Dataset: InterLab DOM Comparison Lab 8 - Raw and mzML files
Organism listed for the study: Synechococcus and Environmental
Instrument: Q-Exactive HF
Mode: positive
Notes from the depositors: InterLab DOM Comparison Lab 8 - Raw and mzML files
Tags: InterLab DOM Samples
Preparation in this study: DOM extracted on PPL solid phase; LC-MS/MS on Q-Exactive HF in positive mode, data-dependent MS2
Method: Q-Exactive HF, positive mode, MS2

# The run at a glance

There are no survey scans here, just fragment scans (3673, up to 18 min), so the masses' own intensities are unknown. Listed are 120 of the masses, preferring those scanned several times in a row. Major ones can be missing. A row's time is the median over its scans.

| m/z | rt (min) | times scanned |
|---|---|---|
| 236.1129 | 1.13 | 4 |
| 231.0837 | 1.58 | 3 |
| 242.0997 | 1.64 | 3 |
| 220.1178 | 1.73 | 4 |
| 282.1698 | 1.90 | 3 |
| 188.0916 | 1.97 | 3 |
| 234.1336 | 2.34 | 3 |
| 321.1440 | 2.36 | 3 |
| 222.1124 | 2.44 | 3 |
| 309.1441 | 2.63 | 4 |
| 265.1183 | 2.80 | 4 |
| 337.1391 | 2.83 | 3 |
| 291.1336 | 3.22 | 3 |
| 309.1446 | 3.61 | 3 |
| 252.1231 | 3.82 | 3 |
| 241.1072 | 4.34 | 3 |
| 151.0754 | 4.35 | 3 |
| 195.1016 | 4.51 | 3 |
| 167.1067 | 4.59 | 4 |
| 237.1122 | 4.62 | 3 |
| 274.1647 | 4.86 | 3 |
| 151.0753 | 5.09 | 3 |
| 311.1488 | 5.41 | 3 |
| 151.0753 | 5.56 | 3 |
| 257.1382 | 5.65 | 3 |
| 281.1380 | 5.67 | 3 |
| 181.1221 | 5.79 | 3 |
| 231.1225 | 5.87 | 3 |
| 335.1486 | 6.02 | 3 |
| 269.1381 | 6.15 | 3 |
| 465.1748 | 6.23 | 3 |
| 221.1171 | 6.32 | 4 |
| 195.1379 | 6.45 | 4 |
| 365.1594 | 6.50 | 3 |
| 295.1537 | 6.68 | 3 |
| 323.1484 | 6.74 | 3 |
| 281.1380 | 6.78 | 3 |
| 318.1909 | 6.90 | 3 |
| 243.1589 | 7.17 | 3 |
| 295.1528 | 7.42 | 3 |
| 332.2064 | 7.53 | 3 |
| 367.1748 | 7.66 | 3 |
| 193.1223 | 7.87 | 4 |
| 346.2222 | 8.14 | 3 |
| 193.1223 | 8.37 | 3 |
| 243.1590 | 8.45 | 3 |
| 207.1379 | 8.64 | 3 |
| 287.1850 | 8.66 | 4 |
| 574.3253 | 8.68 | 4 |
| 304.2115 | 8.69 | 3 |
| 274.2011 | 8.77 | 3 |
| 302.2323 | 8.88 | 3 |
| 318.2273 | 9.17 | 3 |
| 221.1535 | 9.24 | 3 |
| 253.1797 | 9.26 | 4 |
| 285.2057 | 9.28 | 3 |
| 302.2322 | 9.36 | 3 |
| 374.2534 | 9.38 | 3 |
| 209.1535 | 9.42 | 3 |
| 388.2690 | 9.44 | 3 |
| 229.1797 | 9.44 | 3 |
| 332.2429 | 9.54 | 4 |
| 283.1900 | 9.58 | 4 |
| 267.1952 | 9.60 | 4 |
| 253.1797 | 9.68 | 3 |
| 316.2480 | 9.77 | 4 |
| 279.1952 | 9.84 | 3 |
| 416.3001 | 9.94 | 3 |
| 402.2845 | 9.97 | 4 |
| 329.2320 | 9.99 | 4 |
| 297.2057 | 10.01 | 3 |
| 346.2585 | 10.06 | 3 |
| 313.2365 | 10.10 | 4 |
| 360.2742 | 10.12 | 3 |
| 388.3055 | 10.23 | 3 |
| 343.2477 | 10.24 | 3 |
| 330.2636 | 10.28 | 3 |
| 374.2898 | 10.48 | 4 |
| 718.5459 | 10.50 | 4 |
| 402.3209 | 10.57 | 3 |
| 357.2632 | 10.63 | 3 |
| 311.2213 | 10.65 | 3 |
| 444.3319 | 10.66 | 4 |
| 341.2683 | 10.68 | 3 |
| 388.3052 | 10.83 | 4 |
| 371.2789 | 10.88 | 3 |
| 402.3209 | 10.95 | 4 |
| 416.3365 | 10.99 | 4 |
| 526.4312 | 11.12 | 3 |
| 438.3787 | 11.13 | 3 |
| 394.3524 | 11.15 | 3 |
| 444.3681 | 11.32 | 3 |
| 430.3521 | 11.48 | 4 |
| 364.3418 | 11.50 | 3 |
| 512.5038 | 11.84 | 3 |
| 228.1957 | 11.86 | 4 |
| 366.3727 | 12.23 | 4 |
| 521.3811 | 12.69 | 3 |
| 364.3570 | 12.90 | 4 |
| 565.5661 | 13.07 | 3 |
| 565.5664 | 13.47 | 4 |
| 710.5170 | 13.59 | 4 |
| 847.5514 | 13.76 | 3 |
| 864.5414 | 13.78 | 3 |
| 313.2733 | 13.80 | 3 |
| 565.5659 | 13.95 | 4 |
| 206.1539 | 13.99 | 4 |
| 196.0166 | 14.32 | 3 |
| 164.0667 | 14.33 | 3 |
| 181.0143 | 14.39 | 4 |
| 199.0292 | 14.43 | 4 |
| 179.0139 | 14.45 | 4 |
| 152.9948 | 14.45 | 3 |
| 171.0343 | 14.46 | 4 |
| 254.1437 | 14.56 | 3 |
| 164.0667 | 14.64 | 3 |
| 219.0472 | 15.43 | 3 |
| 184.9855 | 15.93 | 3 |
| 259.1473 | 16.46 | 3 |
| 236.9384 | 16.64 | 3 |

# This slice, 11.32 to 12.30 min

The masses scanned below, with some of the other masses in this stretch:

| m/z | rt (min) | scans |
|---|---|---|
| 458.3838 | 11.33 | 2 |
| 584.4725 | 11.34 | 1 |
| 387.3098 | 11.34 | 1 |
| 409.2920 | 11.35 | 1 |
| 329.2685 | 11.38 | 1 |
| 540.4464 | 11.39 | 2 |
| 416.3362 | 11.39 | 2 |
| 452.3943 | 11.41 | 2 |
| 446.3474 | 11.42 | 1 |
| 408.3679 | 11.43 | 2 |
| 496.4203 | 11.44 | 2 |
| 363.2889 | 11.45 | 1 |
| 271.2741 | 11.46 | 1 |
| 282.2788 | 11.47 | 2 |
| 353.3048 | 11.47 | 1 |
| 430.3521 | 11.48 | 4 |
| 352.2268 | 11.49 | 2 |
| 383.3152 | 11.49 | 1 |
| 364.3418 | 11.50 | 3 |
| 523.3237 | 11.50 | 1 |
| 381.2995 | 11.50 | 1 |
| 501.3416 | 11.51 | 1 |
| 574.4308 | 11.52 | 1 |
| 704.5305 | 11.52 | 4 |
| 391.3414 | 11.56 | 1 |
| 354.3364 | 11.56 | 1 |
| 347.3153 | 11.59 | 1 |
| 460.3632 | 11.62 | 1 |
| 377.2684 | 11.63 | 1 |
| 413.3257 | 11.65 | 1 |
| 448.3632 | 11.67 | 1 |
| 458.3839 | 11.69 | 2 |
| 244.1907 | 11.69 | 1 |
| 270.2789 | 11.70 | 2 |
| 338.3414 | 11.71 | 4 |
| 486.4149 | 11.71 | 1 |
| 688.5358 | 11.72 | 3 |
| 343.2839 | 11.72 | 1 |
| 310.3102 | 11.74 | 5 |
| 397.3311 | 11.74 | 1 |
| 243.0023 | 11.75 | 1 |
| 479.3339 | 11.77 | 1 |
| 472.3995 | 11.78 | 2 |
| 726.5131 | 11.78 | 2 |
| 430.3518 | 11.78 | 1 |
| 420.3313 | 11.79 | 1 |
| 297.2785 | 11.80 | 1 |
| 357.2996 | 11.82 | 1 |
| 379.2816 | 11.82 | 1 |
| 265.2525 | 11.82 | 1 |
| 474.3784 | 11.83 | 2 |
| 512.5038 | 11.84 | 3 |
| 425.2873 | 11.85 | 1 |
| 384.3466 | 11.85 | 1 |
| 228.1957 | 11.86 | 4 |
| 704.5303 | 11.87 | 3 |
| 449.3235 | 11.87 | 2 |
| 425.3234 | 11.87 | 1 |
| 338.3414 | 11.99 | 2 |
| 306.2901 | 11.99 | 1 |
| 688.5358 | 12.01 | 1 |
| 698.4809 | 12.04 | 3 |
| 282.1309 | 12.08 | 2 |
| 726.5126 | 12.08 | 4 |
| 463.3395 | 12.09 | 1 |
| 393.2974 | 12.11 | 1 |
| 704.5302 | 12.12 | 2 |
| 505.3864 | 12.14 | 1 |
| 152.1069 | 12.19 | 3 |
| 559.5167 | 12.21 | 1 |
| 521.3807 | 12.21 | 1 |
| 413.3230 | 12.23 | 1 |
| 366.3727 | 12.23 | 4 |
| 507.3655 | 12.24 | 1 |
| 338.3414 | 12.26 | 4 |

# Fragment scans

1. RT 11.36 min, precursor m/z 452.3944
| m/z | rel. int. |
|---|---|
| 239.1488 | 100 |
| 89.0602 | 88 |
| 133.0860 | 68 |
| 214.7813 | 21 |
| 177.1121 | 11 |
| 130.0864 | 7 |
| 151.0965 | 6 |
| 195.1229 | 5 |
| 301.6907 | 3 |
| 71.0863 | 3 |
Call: Likely CCCCCCCCCCCCCCOCCOCCOCCOCCOCCO or a close isomer (C24H50O6, [M+NH4]+). Estimated probability 0.74. Likely class: Organooxygen compounds.
Peak formulas, by exact mass:
151.0965: C6H15O4+
195.1229: C8H19O5+
239.1488: C10H23O6+

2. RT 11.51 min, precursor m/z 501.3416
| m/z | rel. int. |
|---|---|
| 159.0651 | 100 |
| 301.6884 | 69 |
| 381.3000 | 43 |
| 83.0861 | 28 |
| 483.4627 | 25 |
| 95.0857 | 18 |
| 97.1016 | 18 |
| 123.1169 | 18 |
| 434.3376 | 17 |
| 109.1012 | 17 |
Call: Likely formula C27H48O8 ([M+H]+, ion C27H49O8+). Estimated probability 0.83.
Structure candidates for C27H48O8 [M+H]+, most likely first:
2,3-diacetyloxypropyl 12-acetyloxyoctadecanoate, CCCCCCC(CCCCCCCCCCC(=O)OCC(COC(C)=O)OC(C)=O)OC(C)=O: 45%
2,3-diacetyloxypropyl 3-acetyloxyoctadecanoate, CCCCCCCCCCCCCCCC(CC(=O)OCC(COC(C)=O)OC(C)=O)OC(C)=O: 3%
2,3-diacetyloxypropyl 9-acetyloxyoctadecanoate, CCCCCCCCCC(CCCCCCCC(=O)OCC(COC(C)=O)OC(C)=O)OC(C)=O: 3%
2,3-diacetyloxypropyl 10-acetyloxyoctadecanoate, CCCCCCCCC(CCCCCCCCC(=O)OCC(COC(C)=O)OC(C)=O)OC(C)=O: 3%
other: 46%
Peak formulas, by exact mass:
83.0861: C6H11+
95.0857: C7H11+
97.1016: C7H13+
109.1012: C8H13+
123.1169: C9H15+
159.0651: C7H11O4+
381.3000: C23H41O4+ (C4H8O4 lost)

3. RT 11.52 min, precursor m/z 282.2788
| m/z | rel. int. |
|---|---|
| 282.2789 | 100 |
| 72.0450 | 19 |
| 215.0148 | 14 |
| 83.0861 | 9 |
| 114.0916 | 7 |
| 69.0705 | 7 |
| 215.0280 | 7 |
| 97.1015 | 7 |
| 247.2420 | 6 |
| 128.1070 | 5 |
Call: A weak lead: FA 16:1 amide of dimethylamine, C18H35NO, [M+H]+. Estimated probability 0.58.
Peak formulas, by exact mass:
69.0705: C5H9+
72.0450: C3H6NO+
83.0861: C6H11+ (C12H25NO lost)
97.1015: C7H13+ (C11H23NO lost)
114.0916: C6H12NO+ (C12H24 lost)
128.1070: C7H14NO+ (C11H22 lost)
247.2420: C18H31+ (H2O + NH3 lost)
282.2789: C18H36NO+ (precursor)

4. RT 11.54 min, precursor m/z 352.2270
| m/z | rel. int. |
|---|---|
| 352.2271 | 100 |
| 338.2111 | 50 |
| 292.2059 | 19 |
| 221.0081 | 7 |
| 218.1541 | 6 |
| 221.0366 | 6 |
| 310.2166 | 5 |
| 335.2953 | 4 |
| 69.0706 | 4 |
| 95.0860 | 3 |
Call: Composition C23H30NO2+; not identified further.

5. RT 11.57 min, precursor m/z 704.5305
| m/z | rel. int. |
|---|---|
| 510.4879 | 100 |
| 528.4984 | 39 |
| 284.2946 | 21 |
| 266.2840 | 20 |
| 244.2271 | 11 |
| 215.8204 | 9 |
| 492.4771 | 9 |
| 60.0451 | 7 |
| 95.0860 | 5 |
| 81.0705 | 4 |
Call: Tentatively Alpha-Galactouronosylceramide II, CCCCCCCCCCCCCCCC(O)C(COC1OC(C(=O)O)C(O)C(O)C1O)NC(=O)C(O)CCCCCCCCCCCC or a related isomer (C38H73NO10, [M+H]+). Estimated probability 0.70. Likely class: Sphingolipids.
Peak formulas, by exact mass:
60.0451: C2H6NO+
81.0705: C6H9+
95.0860: C7H11+
244.2271: C14H30NO2+
266.2840: C18H36N+
284.2946: C18H38NO+
492.4771: C32H62NO2+
510.4879: C32H64NO3+ (C6H10O7 lost)
528.4984: C32H66NO4+ (C6H8O6 lost)

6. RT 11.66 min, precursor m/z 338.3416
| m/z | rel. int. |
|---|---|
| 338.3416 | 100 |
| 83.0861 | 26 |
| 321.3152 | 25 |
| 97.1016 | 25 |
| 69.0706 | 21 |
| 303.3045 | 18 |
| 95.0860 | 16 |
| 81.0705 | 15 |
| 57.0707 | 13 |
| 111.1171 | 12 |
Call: Likely formula C22H43NO ([M+H]+, ion C22H44NO+). Estimated probability 0.95. Likely class: Fatty Acyls.
Peak formulas, by exact mass:
57.0707: C4H9+
69.0706: C5H9+
81.0705: C6H9+
83.0861: C6H11+
95.0860: C7H11+
97.1016: C7H13+
111.1171: C8H15+
303.3045: C22H39+ (H2O + NH3 lost)
321.3152: C22H41O+ (NH3 lost)
338.3416: C22H44NO+ (precursor)

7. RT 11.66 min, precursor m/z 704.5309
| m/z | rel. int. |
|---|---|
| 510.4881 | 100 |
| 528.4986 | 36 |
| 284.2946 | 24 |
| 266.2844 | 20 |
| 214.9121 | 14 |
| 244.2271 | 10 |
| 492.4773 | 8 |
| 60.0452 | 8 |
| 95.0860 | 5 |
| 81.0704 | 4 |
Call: Tentatively Alpha-Galactouronosylceramide II, CCCCCCCCCCCCCCCC(O)C(COC1OC(C(=O)O)C(O)C(O)C1O)NC(=O)C(O)CCCCCCCCCCCC or a related isomer (C38H73NO10, [M+H]+). Estimated probability 0.70. Likely class: Sphingolipids.
Peak formulas, by exact mass:
60.0452: C2H6NO+
95.0860: C7H11+
244.2271: C14H30NO2+
266.2844: C18H36N+
284.2946: C18H38NO+
492.4773: C32H62NO2+
510.4881: C32H64NO3+ (C6H10O7 lost)
528.4986: C32H66NO4+ (C6H8O6 lost)

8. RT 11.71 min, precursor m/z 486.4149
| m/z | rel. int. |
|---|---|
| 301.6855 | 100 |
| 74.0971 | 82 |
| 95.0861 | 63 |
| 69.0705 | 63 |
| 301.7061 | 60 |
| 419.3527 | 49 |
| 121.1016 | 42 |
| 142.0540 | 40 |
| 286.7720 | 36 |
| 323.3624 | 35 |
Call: Ion formula probably C28H56NO5+. Estimated probability 0.64.
Peak formulas, by exact mass:
69.0705: C5H9+
74.0971: C4H12N+
95.0861: C7H11+
121.1016: C9H13+
419.3527: C27H47O3+

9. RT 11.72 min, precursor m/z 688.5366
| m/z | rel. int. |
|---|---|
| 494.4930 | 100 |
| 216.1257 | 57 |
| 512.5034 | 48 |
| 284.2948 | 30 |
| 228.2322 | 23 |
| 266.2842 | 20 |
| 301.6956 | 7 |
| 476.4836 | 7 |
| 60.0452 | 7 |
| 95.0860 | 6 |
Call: Tentatively alpha-glucuronyl ceramide, CCCCCCCCCCCCCCCC(O)C(COC1OC(C(=O)O)C(O)C(O)C1O)NC(=O)CCCCCCCCCCCCC or a related isomer (C38H73NO9, [M+H]+). Estimated probability 0.52. Likely class: Sphingolipids.
Structure candidates for C38H73NO9 [M+H]+, most likely first:
alpha-glucuronyl ceramide, CCCCCCCCCCCCCCCC(O)C(COC1OC(C(=O)O)C(O)C(O)C1O)NC(=O)CCCCCCCCCCCCC: 43%
other: 57%
Peak formulas, by exact mass:
60.0452: C2H6NO+
95.0860: C7H11+
228.2322: C14H30NO+
266.2842: C18H36N+
284.2948: C18H38NO+
476.4836: C32H62NO+
494.4930: C32H64NO2+ (C6H10O7 lost)
512.5034: C32H66NO3+ (C6H8O6 lost)

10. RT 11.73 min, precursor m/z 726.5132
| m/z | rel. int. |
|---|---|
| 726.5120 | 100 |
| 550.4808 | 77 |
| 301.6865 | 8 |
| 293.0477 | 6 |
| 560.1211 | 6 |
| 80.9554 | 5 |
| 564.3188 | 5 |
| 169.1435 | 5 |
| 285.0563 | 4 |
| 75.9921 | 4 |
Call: Tentatively Alpha-Galactouronosylceramide II, CCCCCCCCCCCCCCCC(O)C(COC1OC(C(=O)O)C(O)C(O)C1O)NC(=O)C(O)CCCCCCCCCCCC or a related isomer (C38H73NO10, [M+Na]+). This ion alone may not settle the call. Estimated probability 0.63.
Peak formulas, by exact mass:
550.4808: C32H65NNaO4+ (C6H8O6 lost)
726.5120: C38H73NNaO10+ (precursor)

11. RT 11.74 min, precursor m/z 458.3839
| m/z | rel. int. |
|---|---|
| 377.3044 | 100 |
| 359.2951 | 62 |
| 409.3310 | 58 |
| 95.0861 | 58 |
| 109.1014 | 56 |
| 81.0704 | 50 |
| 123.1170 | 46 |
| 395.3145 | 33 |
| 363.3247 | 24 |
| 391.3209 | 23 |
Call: Likely formula C26H48O5 ([M+NH4]+, ion C26H52NO5+). Estimated probability 0.96.
Peak formulas, by exact mass:
81.0704: C6H9+
95.0861: C7H11+
109.1014: C8H13+
123.1170: C9H15+
359.2951: C24H39O2+
391.3209: C25H43O3+
409.3310: C25H45O4+

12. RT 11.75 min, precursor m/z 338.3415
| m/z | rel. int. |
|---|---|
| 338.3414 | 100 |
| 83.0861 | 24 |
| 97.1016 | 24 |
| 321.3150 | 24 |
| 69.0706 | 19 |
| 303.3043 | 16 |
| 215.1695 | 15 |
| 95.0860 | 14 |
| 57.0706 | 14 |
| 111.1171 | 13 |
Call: Likely formula C22H43NO ([M+H]+, ion C22H44NO+). Estimated probability 0.95. Likely class: Fatty Acyls.
Peak formulas, by exact mass:
57.0706: C4H9+
69.0706: C5H9+
83.0861: C6H11+
95.0860: C7H11+
97.1016: C7H13+
111.1171: C8H15+
321.3150: C22H41O+ (NH3 lost)
338.3414: C22H44NO+ (precursor)

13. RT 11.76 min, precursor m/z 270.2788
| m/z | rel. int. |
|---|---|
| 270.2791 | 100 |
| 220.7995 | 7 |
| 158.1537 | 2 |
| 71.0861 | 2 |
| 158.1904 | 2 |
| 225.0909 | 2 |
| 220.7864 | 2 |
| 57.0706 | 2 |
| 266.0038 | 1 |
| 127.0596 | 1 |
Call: Ion formula probably C17H36NO+. This scan alone may not settle the call.

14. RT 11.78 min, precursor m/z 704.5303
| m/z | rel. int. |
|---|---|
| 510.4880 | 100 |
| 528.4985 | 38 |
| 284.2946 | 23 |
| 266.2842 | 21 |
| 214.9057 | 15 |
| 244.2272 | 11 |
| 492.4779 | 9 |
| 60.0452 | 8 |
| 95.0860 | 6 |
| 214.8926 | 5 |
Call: Tentatively Alpha-Galactouronosylceramide II, CCCCCCCCCCCCCCCC(O)C(COC1OC(C(=O)O)C(O)C(O)C1O)NC(=O)C(O)CCCCCCCCCCCC or a related isomer (C38H73NO10, [M+H]+). Estimated probability 0.70.
Peak formulas, by exact mass:
60.0452: C2H6NO+
95.0860: C7H11+
244.2272: C14H30NO2+
266.2842: C18H36N+
284.2946: C18H38NO+
492.4779: C32H62NO2+
510.4880: C32H64NO3+ (C6H10O7 lost)
528.4985: C32H66NO4+ (C6H8O6 lost)

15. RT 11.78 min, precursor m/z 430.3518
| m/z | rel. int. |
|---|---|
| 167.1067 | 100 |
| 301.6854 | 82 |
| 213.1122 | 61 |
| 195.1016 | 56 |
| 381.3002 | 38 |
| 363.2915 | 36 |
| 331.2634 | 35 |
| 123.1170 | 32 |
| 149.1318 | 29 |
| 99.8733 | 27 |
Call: Likely formula C24H44O5 ([M+NH4]+, ion C24H48NO5+). This scan alone may not settle the call. Estimated probability 0.86.
Structure candidates for C24H44O5 [M+NH4]+, most likely first:
CCCCCCCCCCCCCCCCC1(OC)C=CC(CC(=O)OC)OO1: 14%
other: 86%
Peak formulas, by exact mass:
123.1170: C9H15+
167.1067: C10H15O2+
195.1016: C11H15O3+
213.1122: C11H17O4+
331.2634: C22H35O2+
381.3002: C23H41O4+

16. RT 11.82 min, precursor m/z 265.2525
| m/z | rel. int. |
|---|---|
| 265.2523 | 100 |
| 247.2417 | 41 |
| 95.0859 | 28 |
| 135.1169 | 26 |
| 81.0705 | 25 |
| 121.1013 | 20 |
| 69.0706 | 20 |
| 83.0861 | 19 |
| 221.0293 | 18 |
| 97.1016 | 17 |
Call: Likely formula C18H34O2 ([M+H-H2O]+, ion C18H33O+). Estimated probability 0.78. Likely class: Fatty Acyls.
Peak formulas, by exact mass:
69.0706: C5H9+ (C13H24O lost)
81.0705: C6H9+ (C12H24O lost)
83.0861: C6H11+ (C12H22O lost)
95.0859: C7H11+ (C11H22O lost)
97.1016: C7H13+ (C11H20O lost)
121.1013: C9H13+ (C9H20O lost)
135.1169: C10H15+ (C8H18O lost)
247.2417: C18H31+ (H2O lost)
265.2523: C18H33O+ (precursor)

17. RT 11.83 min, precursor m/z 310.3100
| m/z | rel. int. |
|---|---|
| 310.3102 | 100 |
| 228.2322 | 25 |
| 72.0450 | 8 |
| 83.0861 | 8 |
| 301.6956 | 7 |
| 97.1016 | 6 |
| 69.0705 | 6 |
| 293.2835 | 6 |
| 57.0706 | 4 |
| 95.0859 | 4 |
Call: A weak lead: FA 20:1 amide, C20H39NO, [M+H]+. Estimated probability 0.51.
Peak formulas, by exact mass:
57.0706: C4H9+
69.0705: C5H9+
72.0450: C3H6NO+
83.0861: C6H11+
95.0859: C7H11+
97.1016: C7H13+
228.2322: C14H30NO+ (C6H10 lost)
310.3102: C20H40NO+ (precursor)

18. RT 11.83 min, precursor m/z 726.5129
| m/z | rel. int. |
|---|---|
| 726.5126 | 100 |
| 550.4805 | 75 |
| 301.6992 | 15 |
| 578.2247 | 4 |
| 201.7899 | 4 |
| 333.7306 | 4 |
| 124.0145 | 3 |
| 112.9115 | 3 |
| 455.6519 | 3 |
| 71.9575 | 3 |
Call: Tentatively Alpha-Galactouronosylceramide II, CCCCCCCCCCCCCCCC(O)C(COC1OC(C(=O)O)C(O)C(O)C1O)NC(=O)C(O)CCCCCCCCCCCC or a related isomer (C38H73NO10, [M+Na]+). Estimated probability 0.64. Likely class: Sphingolipids. This ion alone may not settle the call.
Peak formulas, by exact mass:
550.4805: C32H65NNaO4+ (C6H8O6 lost)
726.5126: C38H73NNaO10+ (precursor)

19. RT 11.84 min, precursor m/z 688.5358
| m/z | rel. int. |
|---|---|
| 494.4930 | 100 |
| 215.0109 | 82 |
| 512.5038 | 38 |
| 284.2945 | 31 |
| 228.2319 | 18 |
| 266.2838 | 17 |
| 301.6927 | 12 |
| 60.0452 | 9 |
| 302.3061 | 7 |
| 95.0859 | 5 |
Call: Tentatively alpha-glucuronyl ceramide, CCCCCCCCCCCCCCCC(O)C(COC1OC(C(=O)O)C(O)C(O)C1O)NC(=O)CCCCCCCCCCCCC or a related isomer (C38H73NO9, [M+H]+). Estimated probability 0.52.
Structure candidates for C38H73NO9 [M+H]+, most likely first:
alpha-glucuronyl ceramide, CCCCCCCCCCCCCCCC(O)C(COC1OC(C(=O)O)C(O)C(O)C1O)NC(=O)CCCCCCCCCCCCC: 42%
other: 58%
Peak formulas, by exact mass:
60.0452: C2H6NO+
95.0859: C7H11+
228.2319: C14H30NO+
284.2945: C18H38NO+
302.3061: C18H40NO2+
494.4930: C32H64NO2+ (C6H10O7 lost)
512.5038: C32H66NO3+ (C6H8O6 lost)

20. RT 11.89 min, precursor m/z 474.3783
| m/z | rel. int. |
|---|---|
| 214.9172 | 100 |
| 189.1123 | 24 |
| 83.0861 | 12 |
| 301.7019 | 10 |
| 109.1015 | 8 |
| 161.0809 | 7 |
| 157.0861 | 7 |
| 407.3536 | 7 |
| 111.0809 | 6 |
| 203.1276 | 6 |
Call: Composition C26H52NO6+; not identified further. This scan alone may not settle the call. Some main peaks are unassigned, so the spectrum may be mixed.

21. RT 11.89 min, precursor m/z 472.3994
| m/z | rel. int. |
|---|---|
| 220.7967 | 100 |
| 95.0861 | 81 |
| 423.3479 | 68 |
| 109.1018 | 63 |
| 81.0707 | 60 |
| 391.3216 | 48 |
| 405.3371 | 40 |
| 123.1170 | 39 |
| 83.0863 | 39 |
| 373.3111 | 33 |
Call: Likely formula C27H50O5 ([M+NH4]+, ion C27H54NO5+). Estimated probability 0.85.
Peak formulas, by exact mass:
81.0707: C6H9+
83.0863: C6H11+
95.0861: C7H11+
109.1018: C8H13+
123.1170: C9H15+
373.3111: C25H41O2+
391.3216: C25H43O3+
405.3371: C26H45O3+
423.3479: C26H47O4+

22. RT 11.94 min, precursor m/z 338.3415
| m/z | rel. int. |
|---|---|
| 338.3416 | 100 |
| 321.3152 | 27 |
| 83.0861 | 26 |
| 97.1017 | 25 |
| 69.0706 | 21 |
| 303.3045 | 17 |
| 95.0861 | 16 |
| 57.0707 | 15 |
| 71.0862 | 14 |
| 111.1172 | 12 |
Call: Likely formula C22H43NO ([M+H]+, ion C22H44NO+). Estimated probability 0.95. Likely class: Fatty Acyls.
Peak formulas, by exact mass:
57.0707: C4H9+
69.0706: C5H9+
71.0862: C5H11+
83.0861: C6H11+
95.0861: C7H11+
97.1017: C7H13+
111.1172: C8H15+
303.3045: C22H39+ (H2O + NH3 lost)
321.3152: C22H41O+ (NH3 lost)
338.3416: C22H44NO+ (precursor)

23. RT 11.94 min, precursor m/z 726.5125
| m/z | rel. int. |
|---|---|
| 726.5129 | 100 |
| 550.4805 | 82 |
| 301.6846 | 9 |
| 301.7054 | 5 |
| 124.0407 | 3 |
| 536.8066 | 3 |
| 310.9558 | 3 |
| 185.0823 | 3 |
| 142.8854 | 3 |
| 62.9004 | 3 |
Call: Ion formula probably C38H73NNaO10+. This scan alone may not settle the call. Estimated probability 0.70.
Structure candidates for C38H73NO10 [M+Na]+, most likely first:
Alpha-Galactouronosylceramide II, CCCCCCCCCCCCCCCC(O)C(COC1OC(C(=O)O)C(O)C(O)C1O)NC(=O)C(O)CCCCCCCCCCCC: 26%
CCCCCCCCCCCCCCC(O)C(O)C(COC1OC(C(=O)O)C(O)C(O)C1O)NC(=O)CCCCCCCCCCCCC (in silico): 3%
other: 71%
Peak formulas, by exact mass:
550.4805: C32H65NNaO4+ (C6H8O6 lost)
726.5129: C38H73NNaO10+ (precursor)

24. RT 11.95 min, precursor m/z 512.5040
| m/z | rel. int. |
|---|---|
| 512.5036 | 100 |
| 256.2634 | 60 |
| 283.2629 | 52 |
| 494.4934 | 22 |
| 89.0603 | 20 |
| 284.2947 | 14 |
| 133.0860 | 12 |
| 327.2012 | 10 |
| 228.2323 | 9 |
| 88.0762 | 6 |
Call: Ion formula probably C32H66NO3+. May be an in-source fragment. Estimated probability 0.73.
Peak formulas, by exact mass:
88.0762: C4H10NO+
228.2323: C14H30NO+
256.2634: C16H34NO+
283.2629: C18H35O2+
284.2947: C18H38NO+
494.4934: C32H64NO2+ (H2O lost)
512.5036: C32H66NO3+ (precursor)

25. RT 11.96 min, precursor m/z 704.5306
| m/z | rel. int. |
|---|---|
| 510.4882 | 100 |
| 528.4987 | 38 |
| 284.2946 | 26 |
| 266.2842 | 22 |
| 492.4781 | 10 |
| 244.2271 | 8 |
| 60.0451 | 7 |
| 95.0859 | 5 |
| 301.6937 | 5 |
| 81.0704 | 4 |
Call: Tentatively Alpha-Galactouronosylceramide II, CCCCCCCCCCCCCCCC(O)C(COC1OC(C(=O)O)C(O)C(O)C1O)NC(=O)C(O)CCCCCCCCCCCC or a related isomer (C38H73NO10, [M+H]+). Estimated probability 0.70.
Peak formulas, by exact mass:
60.0451: C2H6NO+
81.0704: C6H9+
95.0859: C7H11+
244.2271: C14H30NO2+
266.2842: C18H36N+
284.2946: C18H38NO+
492.4781: C32H62NO2+
510.4882: C32H64NO3+ (C6H10O7 lost)
528.4987: C32H66NO4+ (C6H8O6 lost)

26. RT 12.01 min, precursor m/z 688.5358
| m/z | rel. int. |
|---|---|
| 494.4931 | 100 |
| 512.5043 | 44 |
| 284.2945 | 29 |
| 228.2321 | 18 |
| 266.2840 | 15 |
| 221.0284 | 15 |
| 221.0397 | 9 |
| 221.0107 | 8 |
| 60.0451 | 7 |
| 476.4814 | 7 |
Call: Tentatively alpha-glucuronyl ceramide, CCCCCCCCCCCCCCCC(O)C(COC1OC(C(=O)O)C(O)C(O)C1O)NC(=O)CCCCCCCCCCCCC or a related isomer (C38H73NO9, [M+H]+). Estimated probability 0.52. Likely class: Sphingolipids.
Structure candidates for C38H73NO9 [M+H]+, most likely first:
alpha-glucuronyl ceramide, CCCCCCCCCCCCCCCC(O)C(COC1OC(C(=O)O)C(O)C(O)C1O)NC(=O)CCCCCCCCCCCCC: 43%
other: 57%
Peak formulas, by exact mass:
60.0451: C2H6NO+
228.2321: C14H30NO+
266.2840: C18H36N+
284.2945: C18H38NO+
494.4931: C32H64NO2+ (C6H10O7 lost)
512.5043: C32H66NO3+ (C6H8O6 lost)

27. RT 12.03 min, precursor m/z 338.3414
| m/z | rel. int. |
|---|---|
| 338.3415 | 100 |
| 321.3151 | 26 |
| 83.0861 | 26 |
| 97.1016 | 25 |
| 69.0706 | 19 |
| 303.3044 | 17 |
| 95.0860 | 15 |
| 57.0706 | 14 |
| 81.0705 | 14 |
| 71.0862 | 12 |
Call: Likely formula C22H43NO ([M+H]+, ion C22H44NO+). Estimated probability 0.95. Likely class: Fatty Acyls.
Peak formulas, by exact mass:
57.0706: C4H9+
69.0706: C5H9+
71.0862: C5H11+
81.0705: C6H9+
83.0861: C6H11+
95.0860: C7H11+
97.1016: C7H13+
303.3044: C22H39+ (H2O + NH3 lost)
321.3151: C22H41O+ (NH3 lost)
338.3415: C22H44NO+ (precursor)

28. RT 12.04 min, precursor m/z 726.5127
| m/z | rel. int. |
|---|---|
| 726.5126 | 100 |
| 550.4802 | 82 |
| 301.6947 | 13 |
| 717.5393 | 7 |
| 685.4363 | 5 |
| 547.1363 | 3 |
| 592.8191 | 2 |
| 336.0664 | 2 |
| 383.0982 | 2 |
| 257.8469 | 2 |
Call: Ion formula probably C38H73NNaO10+. This scan alone may not settle the call. Estimated probability 0.70.
Structure candidates for C38H73NO10 [M+Na]+, most likely first:
Alpha-Galactouronosylceramide II, CCCCCCCCCCCCCCCC(O)C(COC1OC(C(=O)O)C(O)C(O)C1O)NC(=O)C(O)CCCCCCCCCCCC: 26%
CCCCCCCCCCCCCCC(O)C(O)C(COC1OC(C(=O)O)C(O)C(O)C1O)NC(=O)CCCCCCCCCCCCC (in silico): 3%
other: 71%
Peak formulas, by exact mass:
550.4802: C32H65NNaO4+ (C6H8O6 lost)
726.5126: C38H73NNaO10+ (precursor)

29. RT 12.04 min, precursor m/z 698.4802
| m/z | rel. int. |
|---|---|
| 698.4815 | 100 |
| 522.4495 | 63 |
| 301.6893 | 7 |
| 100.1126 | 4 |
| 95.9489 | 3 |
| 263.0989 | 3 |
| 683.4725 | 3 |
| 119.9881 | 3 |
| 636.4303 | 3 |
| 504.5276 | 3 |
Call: Likely formula C36H69NO10 ([M+Na]+, ion C36H69NNaO10+). This ion alone may not settle the call. Estimated probability 0.90.
Peak formulas, by exact mass:
100.1126: C6H14N+
522.4495: C30H61NNaO4+ (C6H8O6 lost)
698.4815: C36H69NNaO10+ (precursor)

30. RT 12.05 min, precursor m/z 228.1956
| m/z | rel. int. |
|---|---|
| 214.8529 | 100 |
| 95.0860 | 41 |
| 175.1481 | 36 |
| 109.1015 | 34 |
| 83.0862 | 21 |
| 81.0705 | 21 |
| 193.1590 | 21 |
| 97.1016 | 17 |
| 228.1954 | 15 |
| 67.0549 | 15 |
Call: Composition C13H26NO2+; not identified further. Estimated probability 0.97.
Peak formulas, by exact mass:
67.0549: C5H7+ (C8H19NO2 lost)
81.0705: C6H9+ (C7H17NO2 lost)
83.0862: C6H11+ (C7H15NO2 lost)
95.0860: C7H11+ (C6H15NO2 lost)
97.1016: C7H13+ (C6H13NO2 lost)
109.1015: C8H13+ (C5H13NO2 lost)
175.1481: C13H19+ (2 H2O + NH3 lost)
193.1590: C13H21O+ (H2O + NH3 lost)
228.1954: C13H26NO2+ (precursor)

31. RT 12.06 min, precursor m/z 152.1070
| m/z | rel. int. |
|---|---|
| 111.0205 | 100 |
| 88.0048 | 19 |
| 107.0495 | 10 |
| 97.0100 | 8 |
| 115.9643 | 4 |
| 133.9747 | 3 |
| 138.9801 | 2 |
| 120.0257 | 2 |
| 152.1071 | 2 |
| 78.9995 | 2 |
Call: Ion formula probably C9H14NO+. Some main peaks are unassigned, so the spectrum may be mixed.

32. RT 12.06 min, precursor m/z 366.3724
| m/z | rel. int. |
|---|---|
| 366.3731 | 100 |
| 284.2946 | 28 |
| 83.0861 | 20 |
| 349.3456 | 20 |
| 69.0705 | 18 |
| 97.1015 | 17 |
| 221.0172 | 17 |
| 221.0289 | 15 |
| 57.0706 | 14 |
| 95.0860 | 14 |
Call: Likely formula C24H47NO ([M+H]+, ion C24H48NO+). Estimated probability 0.88. Likely class: Fatty Acyls.
Peak formulas, by exact mass:
57.0706: C4H9+
69.0705: C5H9+
83.0861: C6H11+
95.0860: C7H11+
97.1015: C7H13+
284.2946: C18H38NO+ (C6H10 lost)
366.3731: C24H48NO+ (precursor)

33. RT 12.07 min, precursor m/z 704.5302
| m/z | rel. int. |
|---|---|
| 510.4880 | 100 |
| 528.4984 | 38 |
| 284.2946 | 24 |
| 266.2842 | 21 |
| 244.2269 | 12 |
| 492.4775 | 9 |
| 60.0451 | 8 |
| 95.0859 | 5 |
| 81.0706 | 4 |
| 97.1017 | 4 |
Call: Tentatively Alpha-Galactouronosylceramide II, CCCCCCCCCCCCCCCC(O)C(COC1OC(C(=O)O)C(O)C(O)C1O)NC(=O)C(O)CCCCCCCCCCCC or a related isomer (C38H73NO10, [M+H]+). Estimated probability 0.70. Likely class: Sphingolipids.
Peak formulas, by exact mass:
60.0451: C2H6NO+
81.0706: C6H9+
95.0859: C7H11+
244.2269: C14H30NO2+
266.2842: C18H36N+
284.2946: C18H38NO+
492.4775: C32H62NO2+
510.4880: C32H64NO3+ (C6H10O7 lost)
528.4984: C32H66NO4+ (C6H8O6 lost)

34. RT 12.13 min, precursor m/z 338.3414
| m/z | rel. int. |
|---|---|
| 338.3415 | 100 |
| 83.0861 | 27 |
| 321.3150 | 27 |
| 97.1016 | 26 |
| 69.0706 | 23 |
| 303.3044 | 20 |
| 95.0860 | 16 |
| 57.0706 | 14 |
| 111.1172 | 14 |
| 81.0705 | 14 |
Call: Likely formula C22H43NO ([M+H]+, ion C22H44NO+). Estimated probability 0.95.
Peak formulas, by exact mass:
57.0706: C4H9+
69.0706: C5H9+
81.0705: C6H9+
83.0861: C6H11+
95.0860: C7H11+
97.1016: C7H13+
111.1172: C8H15+
303.3044: C22H39+ (H2O + NH3 lost)
321.3150: C22H41O+ (NH3 lost)
338.3415: C22H44NO+ (precursor)

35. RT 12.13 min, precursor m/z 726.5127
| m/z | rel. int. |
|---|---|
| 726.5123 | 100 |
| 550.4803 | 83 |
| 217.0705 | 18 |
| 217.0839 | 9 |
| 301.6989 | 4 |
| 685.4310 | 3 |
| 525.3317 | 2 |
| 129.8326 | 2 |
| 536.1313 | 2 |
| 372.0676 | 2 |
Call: Likely formula C38H73NO10 ([M+Na]+, ion C38H73NNaO10+). Estimated probability 0.71.
Peak formulas, by exact mass:
217.0705: C9H13O6+
550.4803: C32H65NNaO4+ (C6H8O6 lost)
726.5123: C38H73NNaO10+ (precursor)

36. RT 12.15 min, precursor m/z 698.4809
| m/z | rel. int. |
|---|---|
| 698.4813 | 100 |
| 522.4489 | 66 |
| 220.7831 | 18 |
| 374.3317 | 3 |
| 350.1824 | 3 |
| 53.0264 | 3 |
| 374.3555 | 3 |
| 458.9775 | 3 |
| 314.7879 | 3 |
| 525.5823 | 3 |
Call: Likely formula C36H69NO10 ([M+Na]+, ion C36H69NNaO10+). This ion alone may not settle the call. Estimated probability 0.90.
Peak formulas, by exact mass:
350.1824: C15H28NO8+
522.4489: C30H61NNaO4+ (C6H8O6 lost)
698.4813: C36H69NNaO10+ (precursor)

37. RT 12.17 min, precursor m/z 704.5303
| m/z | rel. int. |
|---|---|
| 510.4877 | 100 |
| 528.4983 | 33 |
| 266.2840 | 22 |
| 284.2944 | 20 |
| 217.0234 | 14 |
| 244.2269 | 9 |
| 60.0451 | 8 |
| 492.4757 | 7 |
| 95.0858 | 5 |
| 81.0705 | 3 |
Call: Tentatively Alpha-Galactouronosylceramide II, CCCCCCCCCCCCCCCC(O)C(COC1OC(C(=O)O)C(O)C(O)C1O)NC(=O)C(O)CCCCCCCCCCCC or a related isomer (C38H73NO10, [M+H]+). Estimated probability 0.69. Likely class: Sphingolipids.
Peak formulas, by exact mass:
60.0451: C2H6NO+
95.0858: C7H11+
244.2269: C14H30NO2+
266.2840: C18H36N+
510.4877: C32H64NO3+ (C6H10O7 lost)
528.4983: C32H66NO4+ (C6H8O6 lost)

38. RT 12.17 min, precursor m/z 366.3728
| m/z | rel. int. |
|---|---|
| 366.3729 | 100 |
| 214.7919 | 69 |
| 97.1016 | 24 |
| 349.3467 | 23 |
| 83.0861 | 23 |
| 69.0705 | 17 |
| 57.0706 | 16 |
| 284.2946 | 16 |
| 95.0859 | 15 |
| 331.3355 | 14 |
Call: Composition C24H48NO+; not identified further. Estimated probability 1.00. Likely class: Fatty Acyls.
Peak formulas, by exact mass:
57.0706: C4H9+
69.0705: C5H9+
83.0861: C6H11+
95.0859: C7H11+
97.1016: C7H13+
284.2946: C18H38NO+ (C6H10 lost)
349.3467: C24H45O+ (NH3 lost)
366.3729: C24H48NO+ (precursor)

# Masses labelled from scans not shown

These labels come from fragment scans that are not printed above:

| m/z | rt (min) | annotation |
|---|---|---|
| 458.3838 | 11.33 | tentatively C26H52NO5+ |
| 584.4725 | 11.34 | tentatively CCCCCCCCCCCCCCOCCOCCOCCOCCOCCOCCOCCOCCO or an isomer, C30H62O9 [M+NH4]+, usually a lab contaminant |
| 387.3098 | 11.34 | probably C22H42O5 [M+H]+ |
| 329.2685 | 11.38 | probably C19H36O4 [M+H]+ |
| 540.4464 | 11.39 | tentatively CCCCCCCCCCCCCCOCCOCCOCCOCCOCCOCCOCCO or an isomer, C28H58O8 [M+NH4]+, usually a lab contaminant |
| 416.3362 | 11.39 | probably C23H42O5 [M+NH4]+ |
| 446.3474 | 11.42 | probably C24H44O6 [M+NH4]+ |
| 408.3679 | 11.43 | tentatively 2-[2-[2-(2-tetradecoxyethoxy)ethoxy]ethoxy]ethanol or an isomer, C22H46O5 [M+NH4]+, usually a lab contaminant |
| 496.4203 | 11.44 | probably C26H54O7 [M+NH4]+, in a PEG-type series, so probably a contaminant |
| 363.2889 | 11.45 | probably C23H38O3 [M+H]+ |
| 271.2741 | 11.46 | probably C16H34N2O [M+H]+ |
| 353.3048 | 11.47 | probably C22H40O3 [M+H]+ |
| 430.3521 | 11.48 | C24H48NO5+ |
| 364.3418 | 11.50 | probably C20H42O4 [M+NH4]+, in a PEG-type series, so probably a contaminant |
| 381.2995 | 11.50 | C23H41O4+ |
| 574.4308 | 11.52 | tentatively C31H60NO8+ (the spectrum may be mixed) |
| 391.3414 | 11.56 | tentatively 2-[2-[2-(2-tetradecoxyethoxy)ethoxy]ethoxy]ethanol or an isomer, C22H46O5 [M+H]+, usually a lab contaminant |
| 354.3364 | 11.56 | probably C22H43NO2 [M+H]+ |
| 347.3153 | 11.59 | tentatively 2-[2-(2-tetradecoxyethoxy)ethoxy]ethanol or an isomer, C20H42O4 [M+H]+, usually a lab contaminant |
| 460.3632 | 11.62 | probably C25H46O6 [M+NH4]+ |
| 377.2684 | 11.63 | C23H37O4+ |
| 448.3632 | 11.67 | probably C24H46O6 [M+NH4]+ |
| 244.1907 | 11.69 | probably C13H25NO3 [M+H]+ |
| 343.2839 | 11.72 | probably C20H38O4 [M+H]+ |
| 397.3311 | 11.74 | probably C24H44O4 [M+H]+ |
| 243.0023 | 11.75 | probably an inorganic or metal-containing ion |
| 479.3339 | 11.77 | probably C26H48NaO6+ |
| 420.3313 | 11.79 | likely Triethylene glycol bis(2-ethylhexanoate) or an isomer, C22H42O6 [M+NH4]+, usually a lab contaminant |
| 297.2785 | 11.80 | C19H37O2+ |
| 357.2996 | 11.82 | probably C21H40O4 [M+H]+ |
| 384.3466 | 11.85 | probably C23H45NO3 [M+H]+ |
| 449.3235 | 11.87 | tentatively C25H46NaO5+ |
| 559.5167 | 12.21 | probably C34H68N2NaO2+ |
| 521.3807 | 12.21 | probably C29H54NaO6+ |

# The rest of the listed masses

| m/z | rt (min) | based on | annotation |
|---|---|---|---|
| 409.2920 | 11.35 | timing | probably [M+Na]+ of the molecule that gives 387.3098 (C22H42O5) |
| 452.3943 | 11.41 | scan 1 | likely CCCCCCCCCCCCCCOCCOCCOCCOCCOCCO or an isomer, C24H50O6 [M+NH4]+, usually a lab contaminant |
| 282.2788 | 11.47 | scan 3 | tentatively FA 16:1 amide of dimethylamine, C18H35NO [M+H]+ |
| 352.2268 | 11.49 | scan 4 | probably C23H30NO2+ |
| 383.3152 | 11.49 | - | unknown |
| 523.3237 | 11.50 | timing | probably [M+Na]+ of the molecule that gives 501.3416 (C27H48O8) |
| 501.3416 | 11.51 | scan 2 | probably C27H48O8 [M+H]+ |
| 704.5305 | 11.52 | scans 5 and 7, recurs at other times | tentatively Alpha-Galactouronosylceramide II or an isomer, C38H73NO10 [M+H]+ (perhaps background, or a peak's tail) |
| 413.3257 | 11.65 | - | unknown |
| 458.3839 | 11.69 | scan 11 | probably C26H48O5 [M+NH4]+ |
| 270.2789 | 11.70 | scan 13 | tentatively C17H36NO+ |
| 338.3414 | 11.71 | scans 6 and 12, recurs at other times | probably C22H43NO [M+H]+ (perhaps background, or a peak's tail) |
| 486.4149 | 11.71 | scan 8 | tentatively C28H56NO5+ |
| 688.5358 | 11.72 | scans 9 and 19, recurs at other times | tentatively alpha-glucuronyl ceramide or an isomer, C38H73NO9 [M+H]+ (perhaps background, or a peak's tail) |
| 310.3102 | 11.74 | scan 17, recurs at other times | tentatively FA 20:1 amide, C20H39NO [M+H]+, usually a lab contaminant (perhaps background, or a peak's tail) |
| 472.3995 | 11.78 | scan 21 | probably C27H50O5 [M+NH4]+ |
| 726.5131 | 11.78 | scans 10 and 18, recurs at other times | tentatively Alpha-Galactouronosylceramide II or an isomer, C38H73NO10 [M+Na]+ (perhaps background, or a peak's tail) |
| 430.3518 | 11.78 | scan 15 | probably C24H44O5 [M+NH4]+ |
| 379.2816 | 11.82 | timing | probably [M+Na]+ of the molecule that gives 357.2996 (C21H40O4) |
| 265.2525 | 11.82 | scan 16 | probably C18H34O2 [M+H-H2O]+ |
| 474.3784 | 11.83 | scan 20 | probably C26H52NO6+ (the spectrum may be mixed) |
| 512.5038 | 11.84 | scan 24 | tentatively C32H66NO3+ |
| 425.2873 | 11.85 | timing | probably [M+Na]+ of the molecule that gives 420.3313 (likely Triethylene glycol bis(2-ethylhexanoate) or an isomer), usually a lab contaminant |
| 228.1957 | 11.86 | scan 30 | C13H26NO2+ |
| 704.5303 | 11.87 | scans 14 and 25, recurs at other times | tentatively Alpha-Galactouronosylceramide II or an isomer, C38H73NO10 [M+H]+ (perhaps background, or a peak's tail) |
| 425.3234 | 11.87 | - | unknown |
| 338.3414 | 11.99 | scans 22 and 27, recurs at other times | probably C22H43NO [M+H]+ (perhaps background, or a peak's tail) |
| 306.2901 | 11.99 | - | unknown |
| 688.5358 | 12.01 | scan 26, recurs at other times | tentatively alpha-glucuronyl ceramide or an isomer, C38H73NO9 [M+H]+ (perhaps background, or a peak's tail) |
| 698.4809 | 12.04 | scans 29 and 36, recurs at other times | probably C36H69NO10 [M+Na]+ (perhaps background, or a peak's tail) |
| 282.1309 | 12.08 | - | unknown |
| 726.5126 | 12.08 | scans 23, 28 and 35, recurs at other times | probably C38H73NO10 [M+Na]+ (perhaps background, or a peak's tail) |
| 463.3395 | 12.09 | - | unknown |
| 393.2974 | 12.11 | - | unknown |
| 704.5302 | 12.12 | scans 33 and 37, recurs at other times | tentatively Alpha-Galactouronosylceramide II or an isomer, C38H73NO10 [M+H]+ (perhaps background, or a peak's tail) |
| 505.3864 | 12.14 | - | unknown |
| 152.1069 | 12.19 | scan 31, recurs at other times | tentatively C9H14NO+ (the spectrum may be mixed) (perhaps background, or a peak's tail) |
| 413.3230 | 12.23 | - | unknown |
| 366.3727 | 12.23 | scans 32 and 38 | probably C24H47NO [M+H]+ |
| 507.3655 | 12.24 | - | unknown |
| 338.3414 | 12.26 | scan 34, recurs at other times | probably C22H43NO [M+H]+ (perhaps background, or a peak's tail) |

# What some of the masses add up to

- At 11.34 min, 2 masses probably come from one molecule, C22H42O5: 387.3098 [M+H]+ and 409.2920 [M+Na]+.
- At 11.51 min, 2 masses probably come from one molecule, C27H48O8: 501.3416 [M+H]+ and 523.3237 [M+Na]+.
- At 11.79 min, 2 masses probably come from one molecule, likely Triethylene glycol bis(2-ethylhexanoate) or an isomer (C22H42O6), usually a lab contaminant: 420.3313 [M+NH4]+ and 425.2873 [M+Na]+.
- At 11.82 min, 2 masses probably come from one molecule, C21H40O4: 357.2996 [M+H]+ and 379.2816 [M+Na]+.